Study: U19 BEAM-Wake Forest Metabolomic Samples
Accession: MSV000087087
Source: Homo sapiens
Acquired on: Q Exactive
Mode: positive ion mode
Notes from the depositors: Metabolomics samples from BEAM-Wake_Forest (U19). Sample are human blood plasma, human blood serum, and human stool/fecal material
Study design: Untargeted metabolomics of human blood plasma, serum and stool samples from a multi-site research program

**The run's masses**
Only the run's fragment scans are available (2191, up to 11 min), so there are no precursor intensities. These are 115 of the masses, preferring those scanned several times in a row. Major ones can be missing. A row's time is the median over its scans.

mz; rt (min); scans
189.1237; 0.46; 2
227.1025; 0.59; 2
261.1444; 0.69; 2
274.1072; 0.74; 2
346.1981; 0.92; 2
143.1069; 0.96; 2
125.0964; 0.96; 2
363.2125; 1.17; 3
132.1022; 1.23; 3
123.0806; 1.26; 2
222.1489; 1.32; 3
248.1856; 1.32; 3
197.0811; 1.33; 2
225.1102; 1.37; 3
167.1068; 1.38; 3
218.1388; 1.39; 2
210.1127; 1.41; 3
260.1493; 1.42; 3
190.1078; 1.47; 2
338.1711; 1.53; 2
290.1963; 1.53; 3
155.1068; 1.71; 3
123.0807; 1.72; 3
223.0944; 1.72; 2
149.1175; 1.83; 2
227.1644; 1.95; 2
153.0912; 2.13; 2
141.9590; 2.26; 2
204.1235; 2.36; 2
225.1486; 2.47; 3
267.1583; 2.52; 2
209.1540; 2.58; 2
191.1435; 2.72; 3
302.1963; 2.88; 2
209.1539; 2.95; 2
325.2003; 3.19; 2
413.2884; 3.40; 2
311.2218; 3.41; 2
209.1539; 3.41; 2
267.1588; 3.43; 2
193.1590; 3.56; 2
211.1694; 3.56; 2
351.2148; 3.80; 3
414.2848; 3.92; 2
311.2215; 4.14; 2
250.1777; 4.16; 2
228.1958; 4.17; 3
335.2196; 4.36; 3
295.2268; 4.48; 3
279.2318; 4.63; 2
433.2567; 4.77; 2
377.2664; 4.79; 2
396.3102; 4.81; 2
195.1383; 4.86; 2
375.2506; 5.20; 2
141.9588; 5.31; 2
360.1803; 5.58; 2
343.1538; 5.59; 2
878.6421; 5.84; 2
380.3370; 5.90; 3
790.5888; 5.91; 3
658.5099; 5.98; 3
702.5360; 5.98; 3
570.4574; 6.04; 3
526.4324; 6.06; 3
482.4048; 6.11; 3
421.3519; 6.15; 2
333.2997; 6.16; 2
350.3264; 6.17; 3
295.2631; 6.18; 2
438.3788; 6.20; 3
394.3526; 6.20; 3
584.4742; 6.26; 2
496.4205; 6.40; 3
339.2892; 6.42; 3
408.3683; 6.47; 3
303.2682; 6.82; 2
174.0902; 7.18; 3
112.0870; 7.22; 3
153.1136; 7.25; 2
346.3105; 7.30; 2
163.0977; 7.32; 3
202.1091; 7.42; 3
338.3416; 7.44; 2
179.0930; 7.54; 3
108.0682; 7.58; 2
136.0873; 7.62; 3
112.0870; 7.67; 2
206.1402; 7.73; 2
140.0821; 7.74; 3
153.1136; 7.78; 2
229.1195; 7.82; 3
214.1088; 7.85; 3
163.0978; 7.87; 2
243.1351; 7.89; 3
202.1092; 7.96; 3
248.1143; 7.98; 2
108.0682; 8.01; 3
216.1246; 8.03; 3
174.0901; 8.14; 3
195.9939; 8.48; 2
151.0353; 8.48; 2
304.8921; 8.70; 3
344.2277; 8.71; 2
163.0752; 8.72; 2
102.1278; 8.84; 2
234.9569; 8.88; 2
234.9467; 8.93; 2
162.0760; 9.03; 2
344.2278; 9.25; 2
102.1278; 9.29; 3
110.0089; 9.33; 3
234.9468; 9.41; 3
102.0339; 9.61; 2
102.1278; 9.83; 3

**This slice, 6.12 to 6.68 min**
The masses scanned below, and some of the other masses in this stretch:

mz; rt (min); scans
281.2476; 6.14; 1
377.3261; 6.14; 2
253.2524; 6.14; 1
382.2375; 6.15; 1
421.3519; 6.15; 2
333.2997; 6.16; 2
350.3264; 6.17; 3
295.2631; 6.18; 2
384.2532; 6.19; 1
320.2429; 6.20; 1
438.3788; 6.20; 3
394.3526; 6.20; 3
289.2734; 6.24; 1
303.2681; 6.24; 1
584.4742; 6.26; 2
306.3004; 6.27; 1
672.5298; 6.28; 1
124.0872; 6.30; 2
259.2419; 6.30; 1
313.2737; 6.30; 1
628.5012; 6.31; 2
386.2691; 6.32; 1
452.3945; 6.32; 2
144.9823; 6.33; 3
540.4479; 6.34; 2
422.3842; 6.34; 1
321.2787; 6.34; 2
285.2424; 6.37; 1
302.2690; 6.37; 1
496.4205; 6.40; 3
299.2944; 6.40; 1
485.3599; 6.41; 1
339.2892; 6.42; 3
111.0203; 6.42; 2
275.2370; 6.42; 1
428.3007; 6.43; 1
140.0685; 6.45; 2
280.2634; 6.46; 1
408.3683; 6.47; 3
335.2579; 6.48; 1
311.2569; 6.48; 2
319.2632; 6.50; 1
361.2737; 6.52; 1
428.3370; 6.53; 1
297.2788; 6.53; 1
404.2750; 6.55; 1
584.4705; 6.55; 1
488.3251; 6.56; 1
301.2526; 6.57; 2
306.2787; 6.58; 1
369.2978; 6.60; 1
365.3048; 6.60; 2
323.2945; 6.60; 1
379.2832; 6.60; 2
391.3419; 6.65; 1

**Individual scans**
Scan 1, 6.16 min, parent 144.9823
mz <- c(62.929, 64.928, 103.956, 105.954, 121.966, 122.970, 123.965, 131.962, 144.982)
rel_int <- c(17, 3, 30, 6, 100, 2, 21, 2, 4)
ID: Likely inorganic or metal-containing ion.

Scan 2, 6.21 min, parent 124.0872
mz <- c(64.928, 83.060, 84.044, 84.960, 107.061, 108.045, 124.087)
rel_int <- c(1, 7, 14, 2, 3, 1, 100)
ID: Best ion formula, uncertain: C6H10N3+.

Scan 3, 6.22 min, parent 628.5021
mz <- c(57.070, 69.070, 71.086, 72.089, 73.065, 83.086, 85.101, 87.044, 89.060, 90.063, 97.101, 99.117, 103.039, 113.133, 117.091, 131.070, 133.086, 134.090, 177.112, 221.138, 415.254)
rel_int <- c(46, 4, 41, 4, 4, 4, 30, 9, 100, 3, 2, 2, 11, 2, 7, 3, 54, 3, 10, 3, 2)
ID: Level 3: related to the [M+NH4]+ ion of Polidocanol, CCCCCCCCCCCCOCCOCCOCCOCCOCCOCCOCCOCCOCCO, with +C2H4 (+28.0313 Da). That gives C32H66O10 ([M+NH4]+). Probably C2H4 more (chain two carbons longer, or two methyls); the site is not known. The link is tentative.
Annotated peaks: 415.254 = C18H39O10+ | 221.138 = C10H21O5+ | 177.112 = C8H17O4+ | 133.086 = C6H13O3+ | 131.070 = C6H11O3+ | 117.091 = C6H13O2+ | 113.133 = C8H17+ | 99.117 = C7H15+ | 97.101 = C7H13+ | 89.060 = C4H9O2+ | 87.044 = C4H7O2+ | 85.101 = C6H13+ | 83.086 = C6H11+ | 73.065 = C4H9O+ | 71.086 = C5H11+ | 69.070 = C5H9+ | 57.070 = C4H9+

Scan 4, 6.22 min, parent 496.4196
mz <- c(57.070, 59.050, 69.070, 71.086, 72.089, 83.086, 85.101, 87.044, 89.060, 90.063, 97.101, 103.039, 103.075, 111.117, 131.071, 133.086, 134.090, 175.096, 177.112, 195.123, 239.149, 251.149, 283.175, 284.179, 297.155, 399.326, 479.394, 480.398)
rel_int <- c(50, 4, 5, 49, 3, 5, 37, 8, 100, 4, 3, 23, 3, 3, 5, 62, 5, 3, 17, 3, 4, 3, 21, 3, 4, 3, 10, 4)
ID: Ion C26H58NO7+, likely [M+NH4]+ of C26H54O7; structure open.
Candidates for C26H54O7 [M+NH4]+, with the chance of each: 0.48 3,6,9,12,15,18-Hexaoxadotriacontan-1-ol, CCCCCCCCCCCCCCOCCOCCOCCOCCOCCOCCO | 0.52 other
Annotated peaks: 479.394 = C26H55O7+ (NH3 lost) | 283.175 = C12H27O7+ | 131.071 = C6H11O3+ | 103.039 = C4H7O3+ | 87.044 = C4H7O2+ | 85.101 = C6H13+ | 83.086 = C6H11+ | 71.086 = C5H11+ | 69.070 = C5H9+ | 57.070 = C4H9+

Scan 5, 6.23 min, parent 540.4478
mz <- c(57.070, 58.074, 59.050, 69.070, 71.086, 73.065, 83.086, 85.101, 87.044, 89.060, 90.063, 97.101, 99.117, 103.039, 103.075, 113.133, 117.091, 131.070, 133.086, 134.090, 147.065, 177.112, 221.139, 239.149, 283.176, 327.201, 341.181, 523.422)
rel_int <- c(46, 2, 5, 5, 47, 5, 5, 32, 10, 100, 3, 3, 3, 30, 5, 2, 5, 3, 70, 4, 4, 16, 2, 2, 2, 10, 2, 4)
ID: Ion C28H62NO8+, likely [M+NH4]+ of C28H58O8; structure open.
Candidates for C28H58O8 [M+NH4]+, with the chance of each: 0.48 CCCCCCCCCCCCCCOCCOCCOCCOCCOCCOCCOCCO | 0.52 other
Annotated peaks: 523.422 = C28H59O8+ (NH3 lost) | 327.201 = C14H31O8+ | 117.091 = C6H13O2+ | 103.075 = C5H11O2+ | 103.039 = C4H7O3+ | 87.044 = C4H7O2+ | 85.101 = C6H13+ | 83.086 = C6H11+ | 73.065 = C4H9O+ | 71.086 = C5H11+ | 69.070 = C5H9+ | 59.050 = C3H7O+ | 57.070 = C4H9+

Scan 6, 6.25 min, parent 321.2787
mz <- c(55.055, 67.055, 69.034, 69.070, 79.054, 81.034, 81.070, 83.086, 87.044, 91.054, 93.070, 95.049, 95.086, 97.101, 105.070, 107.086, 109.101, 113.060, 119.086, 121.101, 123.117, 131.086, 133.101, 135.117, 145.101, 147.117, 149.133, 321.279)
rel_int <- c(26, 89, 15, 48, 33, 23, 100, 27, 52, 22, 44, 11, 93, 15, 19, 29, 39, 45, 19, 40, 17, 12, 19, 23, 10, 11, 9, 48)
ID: Composition C21H37O2+; not identified further.
Annotated peaks: 321.279 = C21H37O2+ precursor | 149.133 = C11H17+ | 147.117 = C11H15+ | 145.101 = C11H13+ | 135.117 = C10H15+ | 133.101 = C10H13+ | 131.086 = C10H11+ | 123.117 = C9H15+ | 121.101 = C9H13+ | 119.086 = C9H11+ | 113.060 = C6H9O2+ | 109.101 = C8H13+ | 107.086 = C8H11+ | 105.070 = C8H9+ | 97.101 = C7H13+ | 95.086 = C7H11+ | 95.049 = C6H7O+ | 93.070 = C7H9+ | 91.054 = C7H7+ | 87.044 = C4H7O2+ | 83.086 = C6H11+ | 81.070 = C6H9+ | 81.034 = C5H5O+ | 79.054 = C6H7+ | 69.070 = C5H9+ | 69.034 = C4H5O+ | 67.055 = C5H7+ | 55.055 = C4H7+

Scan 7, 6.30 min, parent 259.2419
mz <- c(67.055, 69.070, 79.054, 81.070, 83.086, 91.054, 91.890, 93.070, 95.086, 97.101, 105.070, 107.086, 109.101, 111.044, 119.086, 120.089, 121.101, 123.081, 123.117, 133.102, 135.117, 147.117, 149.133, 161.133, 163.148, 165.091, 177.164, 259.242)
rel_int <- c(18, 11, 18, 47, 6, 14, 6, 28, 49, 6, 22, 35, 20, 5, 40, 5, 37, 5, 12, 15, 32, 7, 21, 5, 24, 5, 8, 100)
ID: Composition C19H31+; not identified further.
Annotated peaks: 259.242 = C19H31+ precursor | 177.164 = C13H21+ (C6H10 lost) | 163.148 = C12H19+ (C7H12 lost) | 161.133 = C12H17+ (C7H14 lost) | 149.133 = C11H17+ | 147.117 = C11H15+ | 135.117 = C10H15+ | 133.102 = C10H13+ | 123.117 = C9H15+ | 121.101 = C9H13+ | 119.086 = C9H11+ | 109.101 = C8H13+ | 107.086 = C8H11+ | 105.070 = C8H9+ | 97.101 = C7H13+ | 95.086 = C7H11+ | 93.070 = C7H9+ | 91.054 = C7H7+ | 83.086 = C6H11+ | 81.070 = C6H9+ | 79.054 = C6H7+ | 69.070 = C5H9+ | 67.055 = C5H7+

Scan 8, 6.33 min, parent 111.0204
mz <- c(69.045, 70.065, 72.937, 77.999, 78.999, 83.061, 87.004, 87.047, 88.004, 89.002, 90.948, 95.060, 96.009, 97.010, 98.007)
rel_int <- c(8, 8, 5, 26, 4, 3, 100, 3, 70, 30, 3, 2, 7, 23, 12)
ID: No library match. No confident formula.

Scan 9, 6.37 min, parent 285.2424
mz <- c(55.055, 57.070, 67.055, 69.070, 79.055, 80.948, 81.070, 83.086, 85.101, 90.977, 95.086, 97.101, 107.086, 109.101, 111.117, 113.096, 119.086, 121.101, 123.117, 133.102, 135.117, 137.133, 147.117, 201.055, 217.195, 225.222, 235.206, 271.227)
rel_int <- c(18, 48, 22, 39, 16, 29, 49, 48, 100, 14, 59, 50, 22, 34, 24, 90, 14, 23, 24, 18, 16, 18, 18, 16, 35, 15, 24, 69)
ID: Level 3: related to the [M+H]+ ion of Methyl 12-hydroxyoctadecanoate, CCCCCCC(O)CCCCCCCCCCC(=O)OC, with -C2H6 (-30.0470 Da). Formula C17H32O3, [M+H]+. The scaffold is a hypothesis.
Annotated peaks: 235.206 = C16H27O+ | 217.195 = C16H25+ | 147.117 = C11H15+ | 137.133 = C10H17+ | 135.117 = C10H15+ | 133.102 = C10H13+ | 123.117 = C9H15+ | 121.101 = C9H13+ | 119.086 = C9H11+ | 111.117 = C8H15+ | 109.101 = C8H13+ | 107.086 = C8H11+ | 97.101 = C7H13+ | 95.086 = C7H11+ | 85.101 = C6H13+ | 83.086 = C6H11+ | 81.070 = C6H9+ | 79.055 = C6H7+ | 69.070 = C5H9+ | 67.055 = C5H7+ | 57.070 = C4H9+ | 55.055 = C4H7+

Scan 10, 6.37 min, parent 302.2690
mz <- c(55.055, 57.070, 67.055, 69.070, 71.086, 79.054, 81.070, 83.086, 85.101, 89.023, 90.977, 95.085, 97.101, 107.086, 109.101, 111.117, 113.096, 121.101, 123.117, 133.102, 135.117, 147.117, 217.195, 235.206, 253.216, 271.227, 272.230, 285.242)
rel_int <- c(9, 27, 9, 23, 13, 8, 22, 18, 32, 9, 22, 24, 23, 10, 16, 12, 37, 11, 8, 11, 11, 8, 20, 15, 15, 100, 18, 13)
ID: Comes out with scan 9, and together they fit one molecule, C17H32O3, as [M+H]+ there and [M+NH4]+ here. That would make the ion C17H36NO3+.
Annotated peaks: 285.242 = C17H33O3+ (NH3 lost) | 271.227 = C16H31O3+ (CH5N lost) | 253.216 = C16H29O2+ | 235.206 = C16H27O+ | 217.195 = C16H25+ | 147.117 = C11H15+ | 135.117 = C10H15+ | 133.102 = C10H13+ | 123.117 = C9H15+ | 121.101 = C9H13+ | 113.096 = C7H13O+ | 111.117 = C8H15+ | 109.101 = C8H13+ | 107.086 = C8H11+ | 97.101 = C7H13+ | 95.085 = C7H11+ | 89.023 = C3H5O3+ | 85.101 = C6H13+ | 83.086 = C6H11+ | 81.070 = C6H9+ | 79.054 = C6H7+ | 71.086 = C5H11+ | 69.070 = C5H9+ | 67.055 = C5H7+ | 57.070 = C4H9+ | 55.055 = C4H7+

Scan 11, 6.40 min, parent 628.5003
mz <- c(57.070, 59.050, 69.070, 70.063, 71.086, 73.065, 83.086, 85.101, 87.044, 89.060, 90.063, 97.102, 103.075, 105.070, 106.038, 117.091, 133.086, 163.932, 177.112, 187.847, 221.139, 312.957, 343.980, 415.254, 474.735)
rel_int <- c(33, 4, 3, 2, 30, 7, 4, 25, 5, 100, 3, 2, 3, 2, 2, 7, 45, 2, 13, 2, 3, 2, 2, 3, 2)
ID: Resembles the [M+NH4]+ spectrum of Polidocanol (CCCCCCCCCCCCOCCOCCOCCOCCOCCOCCOCCOCCOCCO, m/z 600.4681); the precursor differs by +C2H4. That gives C32H66O10 ([M+NH4]+). Likely change: C2H4 more (chain two carbons longer, or two methyls). Treat the relationship as a lead only.
Annotated peaks: 415.254 = C18H39O10+ | 221.139 = C10H21O5+ | 177.112 = C8H17O4+ | 133.086 = C6H13O3+ | 117.091 = C6H13O2+ | 97.102 = C7H13+ | 89.060 = C4H9O2+ | 87.044 = C4H7O2+ | 85.101 = C6H13+ | 83.086 = C6H11+ | 73.065 = C4H9O+ | 71.086 = C5H11+ | 69.070 = C5H9+ | 57.070 = C4H9+

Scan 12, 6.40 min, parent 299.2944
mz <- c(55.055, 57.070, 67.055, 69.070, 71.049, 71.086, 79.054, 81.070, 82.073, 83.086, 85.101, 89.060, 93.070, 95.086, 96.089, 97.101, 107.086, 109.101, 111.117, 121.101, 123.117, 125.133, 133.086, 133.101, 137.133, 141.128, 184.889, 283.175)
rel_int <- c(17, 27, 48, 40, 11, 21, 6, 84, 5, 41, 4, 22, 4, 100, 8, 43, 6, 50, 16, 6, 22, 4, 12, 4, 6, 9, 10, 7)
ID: Ion C19H39O2+, likely [M+H]+ of C19H38O2; structure open.
Candidates for C19H38O2 [M+H]+, with the chance of each: 0.07 nonadec-10-ene-1,2-diol, CCCCCCCCC=CCCCCCCCC(O)CO | 0.05 10-hydroxynonadecan-2-one, CCCCCCCCCC(O)CCCCCCCC(C)=O | 0.88 other
Annotated peaks: 141.128 = C9H17O+ | 137.133 = C10H17+ | 125.133 = C9H17+ | 123.117 = C9H15+ | 121.101 = C9H13+ | 111.117 = C8H15+ | 109.101 = C8H13+ | 107.086 = C8H11+ | 97.101 = C7H13+ | 95.086 = C7H11+ | 93.070 = C7H9+ | 85.101 = C6H13+ | 83.086 = C6H11+ | 81.070 = C6H9+ | 79.054 = C6H7+ | 71.086 = C5H11+ | 71.049 = C4H7O+ | 69.070 = C5H9+ | 67.055 = C5H7+ | 57.070 = C4H9+ | 55.055 = C4H7+

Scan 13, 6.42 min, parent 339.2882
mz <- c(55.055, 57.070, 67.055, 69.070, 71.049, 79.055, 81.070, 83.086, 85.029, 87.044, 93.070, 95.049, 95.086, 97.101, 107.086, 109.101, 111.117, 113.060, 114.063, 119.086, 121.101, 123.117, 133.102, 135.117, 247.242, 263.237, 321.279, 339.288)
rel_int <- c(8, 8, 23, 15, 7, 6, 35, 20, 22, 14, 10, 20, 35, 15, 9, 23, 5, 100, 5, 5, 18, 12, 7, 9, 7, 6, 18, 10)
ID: Composition C21H39O3+; not identified further.
Annotated peaks: 339.288 = C21H39O3+ precursor | 321.279 = C21H37O2+ (H2O lost) | 263.237 = C18H31O+ (C3H8O2 lost) | 247.242 = C18H31+ (C3H8O3 lost) | 135.117 = C10H15+ | 133.102 = C10H13+ | 123.117 = C9H15+ | 121.101 = C9H13+ | 119.086 = C9H11+ | 113.060 = C6H9O2+ | 111.117 = C8H15+ | 109.101 = C8H13+ | 107.086 = C8H11+ | 97.101 = C7H13+ | 95.086 = C7H11+ | 95.049 = C6H7O+ | 93.070 = C7H9+ | 87.044 = C4H7O2+ | 85.029 = C4H5O2+ | 83.086 = C6H11+ | 81.070 = C6H9+ | 79.055 = C6H7+ | 71.049 = C4H7O+ | 69.070 = C5H9+ | 67.055 = C5H7+ | 57.070 = C4H9+ | 55.055 = C4H7+

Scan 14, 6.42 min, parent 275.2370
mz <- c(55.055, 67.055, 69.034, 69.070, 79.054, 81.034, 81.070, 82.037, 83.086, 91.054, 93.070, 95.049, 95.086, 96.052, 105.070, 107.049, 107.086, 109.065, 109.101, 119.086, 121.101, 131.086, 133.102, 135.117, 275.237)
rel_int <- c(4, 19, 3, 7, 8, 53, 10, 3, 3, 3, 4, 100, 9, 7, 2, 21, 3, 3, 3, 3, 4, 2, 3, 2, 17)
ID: Composition C19H31O+; not identified further.
Annotated peaks: 275.237 = C19H31O+ precursor | 107.049 = C7H7O+ | 95.086 = C7H11+ | 95.049 = C6H7O+ | 81.070 = C6H9+ | 81.034 = C5H5O+ | 79.054 = C6H7+ | 69.070 = C5H9+ | 67.055 = C5H7+

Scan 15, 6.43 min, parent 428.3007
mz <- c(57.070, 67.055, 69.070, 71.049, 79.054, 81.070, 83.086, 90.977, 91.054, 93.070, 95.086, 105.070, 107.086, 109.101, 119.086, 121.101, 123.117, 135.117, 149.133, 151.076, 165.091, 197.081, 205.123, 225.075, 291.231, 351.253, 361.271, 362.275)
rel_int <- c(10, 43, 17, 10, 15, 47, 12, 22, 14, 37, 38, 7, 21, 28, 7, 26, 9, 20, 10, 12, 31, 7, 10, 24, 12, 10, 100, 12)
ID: Ion C23H42NO6+, likely [M+NH4]+ of C23H38O6; structure open.
Annotated peaks: 351.253 = C21H35O4+ (C2H7NO2 lost) | 291.231 = C19H31O2+ | 225.075 = C11H13O5+ | 205.123 = C13H17O2+ | 197.081 = C10H13O4+ | 165.091 = C10H13O2+ | 151.076 = C9H11O2+ | 149.133 = C11H17+ | 135.117 = C10H15+ | 123.117 = C9H15+ | 121.101 = C9H13+ | 119.086 = C9H11+ | 109.101 = C8H13+ | 107.086 = C8H11+ | 105.070 = C8H9+ | 95.086 = C7H11+ | 93.070 = C7H9+ | 91.054 = C7H7+ | 83.086 = C6H11+ | 81.070 = C6H9+ | 79.054 = C6H7+ | 71.049 = C4H7O+ | 69.070 = C5H9+ | 67.055 = C5H7+ | 57.070 = C4H9+

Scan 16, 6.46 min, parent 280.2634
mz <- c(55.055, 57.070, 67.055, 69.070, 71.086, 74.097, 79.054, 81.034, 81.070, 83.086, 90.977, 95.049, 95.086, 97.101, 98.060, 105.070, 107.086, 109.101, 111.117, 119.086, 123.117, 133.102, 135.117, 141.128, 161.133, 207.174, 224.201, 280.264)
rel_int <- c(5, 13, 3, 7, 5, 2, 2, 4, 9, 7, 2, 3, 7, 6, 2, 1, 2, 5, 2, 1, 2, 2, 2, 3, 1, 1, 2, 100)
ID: Composition C18H34NO+; not identified further.
Annotated peaks: 280.264 = C18H34NO+ precursor | 224.201 = C14H26NO+ (C4H8 lost) | 207.174 = C14H23O+ (C4H11N lost) | 141.128 = C9H17O+ | 135.117 = C10H15+ | 133.102 = C10H13+ | 123.117 = C9H15+ | 119.086 = C9H11+ | 111.117 = C8H15+ | 109.101 = C8H13+ | 107.086 = C8H11+ | 105.070 = C8H9+ | 98.060 = C5H8NO+ | 97.101 = C7H13+ | 95.086 = C7H11+ | 95.049 = C6H7O+ | 83.086 = C6H11+ | 81.070 = C6H9+ | 81.034 = C5H5O+ | 79.054 = C6H7+ | 74.097 = C4H12N+ | 71.086 = C5H11+ | 69.070 = C5H9+ | 67.055 = C5H7+ | 57.070 = C4H9+ | 55.055 = C4H7+

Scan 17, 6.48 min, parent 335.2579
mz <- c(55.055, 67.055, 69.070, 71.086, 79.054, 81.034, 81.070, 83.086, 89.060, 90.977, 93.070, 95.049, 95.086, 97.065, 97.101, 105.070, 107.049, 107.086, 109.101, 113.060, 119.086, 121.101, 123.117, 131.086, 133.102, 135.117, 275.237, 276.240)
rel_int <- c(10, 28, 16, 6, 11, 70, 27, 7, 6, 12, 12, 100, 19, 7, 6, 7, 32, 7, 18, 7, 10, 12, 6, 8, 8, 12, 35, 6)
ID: Composition C21H35O3+; not identified further.
Annotated peaks: 275.237 = C19H31O+ (C2H4O2 lost) | 135.117 = C10H15+ | 133.102 = C10H13+ | 131.086 = C10H11+ | 123.117 = C9H15+ | 121.101 = C9H13+ | 119.086 = C9H11+ | 113.060 = C6H9O2+ | 109.101 = C8H13+ | 107.086 = C8H11+ | 107.049 = C7H7O+ | 105.070 = C8H9+ | 97.101 = C7H13+ | 97.065 = C6H9O+ | 95.086 = C7H11+ | 95.049 = C6H7O+ | 93.070 = C7H9+ | 83.086 = C6H11+ | 81.070 = C6H9+ | 81.034 = C5H5O+ | 79.054 = C6H7+ | 71.086 = C5H11+ | 69.070 = C5H9+ | 67.055 = C5H7+ | 55.055 = C4H7+

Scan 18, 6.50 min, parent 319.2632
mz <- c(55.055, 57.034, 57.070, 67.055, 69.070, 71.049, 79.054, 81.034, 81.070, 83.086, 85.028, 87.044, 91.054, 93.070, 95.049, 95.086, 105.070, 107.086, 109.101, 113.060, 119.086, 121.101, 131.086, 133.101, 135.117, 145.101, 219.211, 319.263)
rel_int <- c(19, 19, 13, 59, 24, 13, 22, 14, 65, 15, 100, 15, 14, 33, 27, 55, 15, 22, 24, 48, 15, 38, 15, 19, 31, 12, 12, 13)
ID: Composition C21H35O2+; not identified further.
Annotated peaks: 319.263 = C21H35O2+ precursor | 219.211 = C16H27+ | 145.101 = C11H13+ | 135.117 = C10H15+ | 133.101 = C10H13+ | 131.086 = C10H11+ | 121.101 = C9H13+ | 119.086 = C9H11+ | 113.060 = C6H9O2+ | 109.101 = C8H13+ | 107.086 = C8H11+ | 105.070 = C8H9+ | 95.086 = C7H11+ | 95.049 = C6H7O+ | 93.070 = C7H9+ | 91.054 = C7H7+ | 87.044 = C4H7O2+ | 85.028 = C4H5O2+ | 83.086 = C6H11+ | 81.070 = C6H9+ | 81.034 = C5H5O+ | 79.054 = C6H7+ | 71.049 = C4H7O+ | 69.070 = C5H9+ | 67.055 = C5H7+ | 57.070 = C4H9+ | 57.034 = C3H5O+ | 55.055 = C4H7+

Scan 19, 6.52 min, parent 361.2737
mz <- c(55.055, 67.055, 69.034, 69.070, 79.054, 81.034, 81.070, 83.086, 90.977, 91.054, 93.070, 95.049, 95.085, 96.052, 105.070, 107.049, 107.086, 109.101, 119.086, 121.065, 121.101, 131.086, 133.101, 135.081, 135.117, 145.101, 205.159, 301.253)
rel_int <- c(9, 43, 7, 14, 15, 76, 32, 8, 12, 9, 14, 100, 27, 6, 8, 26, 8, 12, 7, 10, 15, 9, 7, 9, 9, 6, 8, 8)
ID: Composition C23H37O3+; not identified further.
Annotated peaks: 301.253 = C21H33O+ (C2H4O2 lost) | 205.159 = C14H21O+ | 145.101 = C11H13+ | 135.117 = C10H15+ | 135.081 = C9H11O+ | 133.101 = C10H13+ | 131.086 = C10H11+ | 121.101 = C9H13+ | 121.065 = C8H9O+ | 119.086 = C9H11+ | 109.101 = C8H13+ | 107.086 = C8H11+ | 107.049 = C7H7O+ | 105.070 = C8H9+ | 95.085 = C7H11+ | 95.049 = C6H7O+ | 93.070 = C7H9+ | 91.054 = C7H7+ | 83.086 = C6H11+ | 81.070 = C6H9+ | 81.034 = C5H5O+ | 79.054 = C6H7+ | 69.070 = C5H9+ | 69.034 = C4H5O+ | 67.055 = C5H7+ | 55.055 = C4H7+

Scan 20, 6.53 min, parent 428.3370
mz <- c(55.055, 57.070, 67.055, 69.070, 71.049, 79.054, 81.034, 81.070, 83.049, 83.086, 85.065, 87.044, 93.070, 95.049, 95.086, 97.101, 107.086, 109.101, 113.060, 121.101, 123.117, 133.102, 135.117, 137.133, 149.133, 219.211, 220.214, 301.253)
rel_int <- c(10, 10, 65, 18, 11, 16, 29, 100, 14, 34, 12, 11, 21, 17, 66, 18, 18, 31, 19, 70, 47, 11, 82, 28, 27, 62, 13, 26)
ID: Composition C24H46NO5+; not identified further.
Annotated peaks: 301.253 = C21H33O+ | 219.211 = C16H27+ | 149.133 = C11H17+ | 137.133 = C10H17+ | 135.117 = C10H15+ | 133.102 = C10H13+ | 123.117 = C9H15+ | 121.101 = C9H13+ | 113.060 = C6H9O2+ | 109.101 = C8H13+ | 107.086 = C8H11+ | 97.101 = C7H13+ | 95.086 = C7H11+ | 95.049 = C6H7O+ | 93.070 = C7H9+ | 87.044 = C4H7O2+ | 85.065 = C5H9O+ | 83.086 = C6H11+ | 83.049 = C5H7O+ | 81.070 = C6H9+ | 81.034 = C5H5O+ | 79.054 = C6H7+ | 71.049 = C4H7O+ | 69.070 = C5H9+ | 67.055 = C5H7+ | 57.070 = C4H9+ | 55.055 = C4H7+

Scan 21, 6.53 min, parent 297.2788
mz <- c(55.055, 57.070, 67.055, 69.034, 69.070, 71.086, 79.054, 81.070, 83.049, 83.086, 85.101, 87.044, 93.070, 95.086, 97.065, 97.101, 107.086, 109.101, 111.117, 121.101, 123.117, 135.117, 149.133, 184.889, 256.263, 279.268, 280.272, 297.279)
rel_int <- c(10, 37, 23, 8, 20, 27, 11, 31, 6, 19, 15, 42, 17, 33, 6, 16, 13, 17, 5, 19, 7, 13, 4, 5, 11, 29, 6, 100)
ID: Composition C19H37O2+; not identified further.
Annotated peaks: 297.279 = C19H37O2+ precursor | 279.268 = C19H35O+ (H2O lost) | 149.133 = C11H17+ | 135.117 = C10H15+ | 123.117 = C9H15+ | 121.101 = C9H13+ | 111.117 = C8H15+ | 109.101 = C8H13+ | 107.086 = C8H11+ | 97.101 = C7H13+ | 97.065 = C6H9O+ | 95.086 = C7H11+ | 93.070 = C7H9+ | 87.044 = C4H7O2+ | 85.101 = C6H13+ | 83.086 = C6H11+ | 83.049 = C5H7O+ | 81.070 = C6H9+ | 79.054 = C6H7+ | 71.086 = C5H11+ | 69.070 = C5H9+ | 69.034 = C4H5O+ | 67.055 = C5H7+ | 57.070 = C4H9+ | 55.055 = C4H7+

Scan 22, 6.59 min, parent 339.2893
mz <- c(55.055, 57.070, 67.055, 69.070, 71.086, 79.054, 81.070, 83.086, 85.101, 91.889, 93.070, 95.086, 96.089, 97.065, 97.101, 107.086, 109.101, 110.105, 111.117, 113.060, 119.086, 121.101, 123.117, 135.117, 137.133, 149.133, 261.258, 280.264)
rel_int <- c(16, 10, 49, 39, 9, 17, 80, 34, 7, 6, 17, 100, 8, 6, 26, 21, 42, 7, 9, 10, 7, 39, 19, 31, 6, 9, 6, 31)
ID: Composition C21H39O3+; not identified further.
Annotated peaks: 261.258 = C19H33+ (C2H6O3 lost) | 149.133 = C11H17+ | 137.133 = C10H17+ | 135.117 = C10H15+ | 123.117 = C9H15+ | 121.101 = C9H13+ | 119.086 = C9H11+ | 113.060 = C6H9O2+ | 111.117 = C8H15+ | 109.101 = C8H13+ | 107.086 = C8H11+ | 97.101 = C7H13+ | 97.065 = C6H9O+ | 95.086 = C7H11+ | 93.070 = C7H9+ | 85.101 = C6H13+ | 83.086 = C6H11+ | 81.070 = C6H9+ | 79.054 = C6H7+ | 71.086 = C5H11+ | 69.070 = C5H9+ | 67.055 = C5H7+ | 57.070 = C4H9+ | 55.055 = C4H7+

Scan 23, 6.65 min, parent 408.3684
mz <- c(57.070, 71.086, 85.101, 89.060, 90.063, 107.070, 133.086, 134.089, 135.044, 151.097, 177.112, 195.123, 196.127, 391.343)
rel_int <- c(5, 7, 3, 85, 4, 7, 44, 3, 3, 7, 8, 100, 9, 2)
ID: Tentatively 2-[2-[2-(2-tetradecoxyethoxy)ethoxy]ethoxy]ethanol, CCCCCCCCCCCCCCOCCOCCOCCOCCO or a related isomer (C22H46O5, [M+NH4]+).
Annotated peaks: 195.123 = C8H19O5+ | 151.097 = C6H15O4+ | 107.070 = C4H11O3+ | 71.086 = C5H11+ | 57.070 = C4H9+

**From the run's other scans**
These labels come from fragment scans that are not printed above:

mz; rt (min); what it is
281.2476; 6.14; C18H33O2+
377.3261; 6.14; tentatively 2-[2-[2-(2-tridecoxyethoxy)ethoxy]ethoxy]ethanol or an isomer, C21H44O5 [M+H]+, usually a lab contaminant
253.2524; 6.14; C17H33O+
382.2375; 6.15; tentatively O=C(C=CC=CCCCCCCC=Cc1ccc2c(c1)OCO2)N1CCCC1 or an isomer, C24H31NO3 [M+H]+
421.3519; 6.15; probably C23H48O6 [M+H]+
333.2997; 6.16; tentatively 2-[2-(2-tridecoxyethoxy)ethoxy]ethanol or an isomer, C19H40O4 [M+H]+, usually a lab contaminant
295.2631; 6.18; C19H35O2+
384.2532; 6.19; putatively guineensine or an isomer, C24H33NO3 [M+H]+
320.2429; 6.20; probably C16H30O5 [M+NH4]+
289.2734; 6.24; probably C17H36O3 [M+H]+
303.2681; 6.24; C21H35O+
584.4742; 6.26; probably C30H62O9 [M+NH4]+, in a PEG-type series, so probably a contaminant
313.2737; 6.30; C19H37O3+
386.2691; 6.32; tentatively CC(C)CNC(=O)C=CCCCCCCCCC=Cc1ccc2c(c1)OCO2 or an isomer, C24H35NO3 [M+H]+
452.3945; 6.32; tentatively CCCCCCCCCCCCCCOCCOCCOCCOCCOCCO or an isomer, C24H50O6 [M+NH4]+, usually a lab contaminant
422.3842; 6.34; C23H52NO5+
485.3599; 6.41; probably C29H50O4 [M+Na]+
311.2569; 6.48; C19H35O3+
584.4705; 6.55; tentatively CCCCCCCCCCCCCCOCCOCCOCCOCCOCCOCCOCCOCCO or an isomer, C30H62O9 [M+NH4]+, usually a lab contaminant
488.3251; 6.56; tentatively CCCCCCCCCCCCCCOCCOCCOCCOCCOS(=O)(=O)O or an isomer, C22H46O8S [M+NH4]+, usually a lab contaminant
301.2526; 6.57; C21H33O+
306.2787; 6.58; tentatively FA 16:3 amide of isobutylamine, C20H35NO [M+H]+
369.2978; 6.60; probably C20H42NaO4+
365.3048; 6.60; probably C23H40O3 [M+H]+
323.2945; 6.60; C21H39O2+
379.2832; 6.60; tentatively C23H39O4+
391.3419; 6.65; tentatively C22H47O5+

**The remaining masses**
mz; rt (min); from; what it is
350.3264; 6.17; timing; probably [M+NH4]+ of the molecule that gives 333.2997 (tentatively 2-[2-(2-tridecoxyethoxy)ethoxy]ethanol or an isomer), usually a lab contaminant
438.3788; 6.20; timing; probably [M+NH4]+ of the molecule that gives 421.3519 (C23H48O6)
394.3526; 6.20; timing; probably [M+NH4]+ of the molecule that gives 377.3261 (C21H44O5), usually a lab contaminant
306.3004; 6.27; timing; probably [M+NH4]+ of the molecule that gives 289.2734 (C17H36O3)
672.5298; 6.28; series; likely a PEG-type polymer or detergent, in a series 44.026 Da apart in neutral mass
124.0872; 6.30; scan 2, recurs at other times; tentatively C6H10N3+ (perhaps background, or a peak's tail)
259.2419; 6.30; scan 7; C19H31+
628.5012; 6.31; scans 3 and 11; probably C32H66O10 [M+NH4]+, in a PEG-type series, so probably a contaminant
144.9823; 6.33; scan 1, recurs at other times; probably an inorganic or metal-containing ion (perhaps background, or a peak's tail)
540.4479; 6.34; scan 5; probably C28H58O8 [M+NH4]+, in a PEG-type series, so probably a contaminant
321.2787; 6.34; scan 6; C21H37O2+
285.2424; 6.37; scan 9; probably C17H32O3 [M+H]+
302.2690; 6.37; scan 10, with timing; probably [M+NH4]+ of the molecule that gives 285.2424 (C17H32O3)
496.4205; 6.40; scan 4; probably C26H54O7 [M+NH4]+, in a PEG-type series, so probably a contaminant
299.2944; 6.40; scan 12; probably C19H38O2 [M+H]+
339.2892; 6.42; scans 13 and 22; C21H39O3+
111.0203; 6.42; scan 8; unknown
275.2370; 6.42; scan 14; C19H31O+
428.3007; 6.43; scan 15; probably C23H38O6 [M+NH4]+
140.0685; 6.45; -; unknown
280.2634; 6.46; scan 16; C18H34NO+
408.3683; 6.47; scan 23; tentatively 2-[2-[2-(2-tetradecoxyethoxy)ethoxy]ethoxy]ethanol or an isomer, C22H46O5 [M+NH4]+, usually a lab contaminant
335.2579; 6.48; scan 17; C21H35O3+
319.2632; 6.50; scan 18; C21H35O2+
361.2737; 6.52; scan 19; C23H37O3+
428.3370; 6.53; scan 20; C24H46NO5+
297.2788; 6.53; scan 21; C19H37O2+
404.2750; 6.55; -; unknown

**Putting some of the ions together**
- At 6.14 min, 2 masses probably come from one molecule, tentatively 2-[2-[2-(2-tridecoxyethoxy)ethoxy]ethoxy]ethanol or an isomer (C21H44O5), usually a lab contaminant: 377.3261 [M+H]+ and 394.3526 [M+NH4]+.
- At 6.15 min, 2 masses probably come from one molecule, C23H48O6: 421.3519 [M+H]+ and 438.3788 [M+NH4]+.
- At 6.16 min, 2 masses probably come from one molecule, tentatively 2-[2-(2-tridecoxyethoxy)ethoxy]ethanol or an isomer (C19H40O4), usually a lab contaminant: 333.2997 [M+H]+ and 350.3264 [M+NH4]+.
- At 6.24 min, 2 masses probably come from one molecule, C17H36O3: 289.2734 [M+H]+ and 306.3004 [M+NH4]+.
- At 6.37 min, 2 masses probably come from one molecule, C17H32O3: 285.2424 [M+H]+ and 302.2690 [M+NH4]+.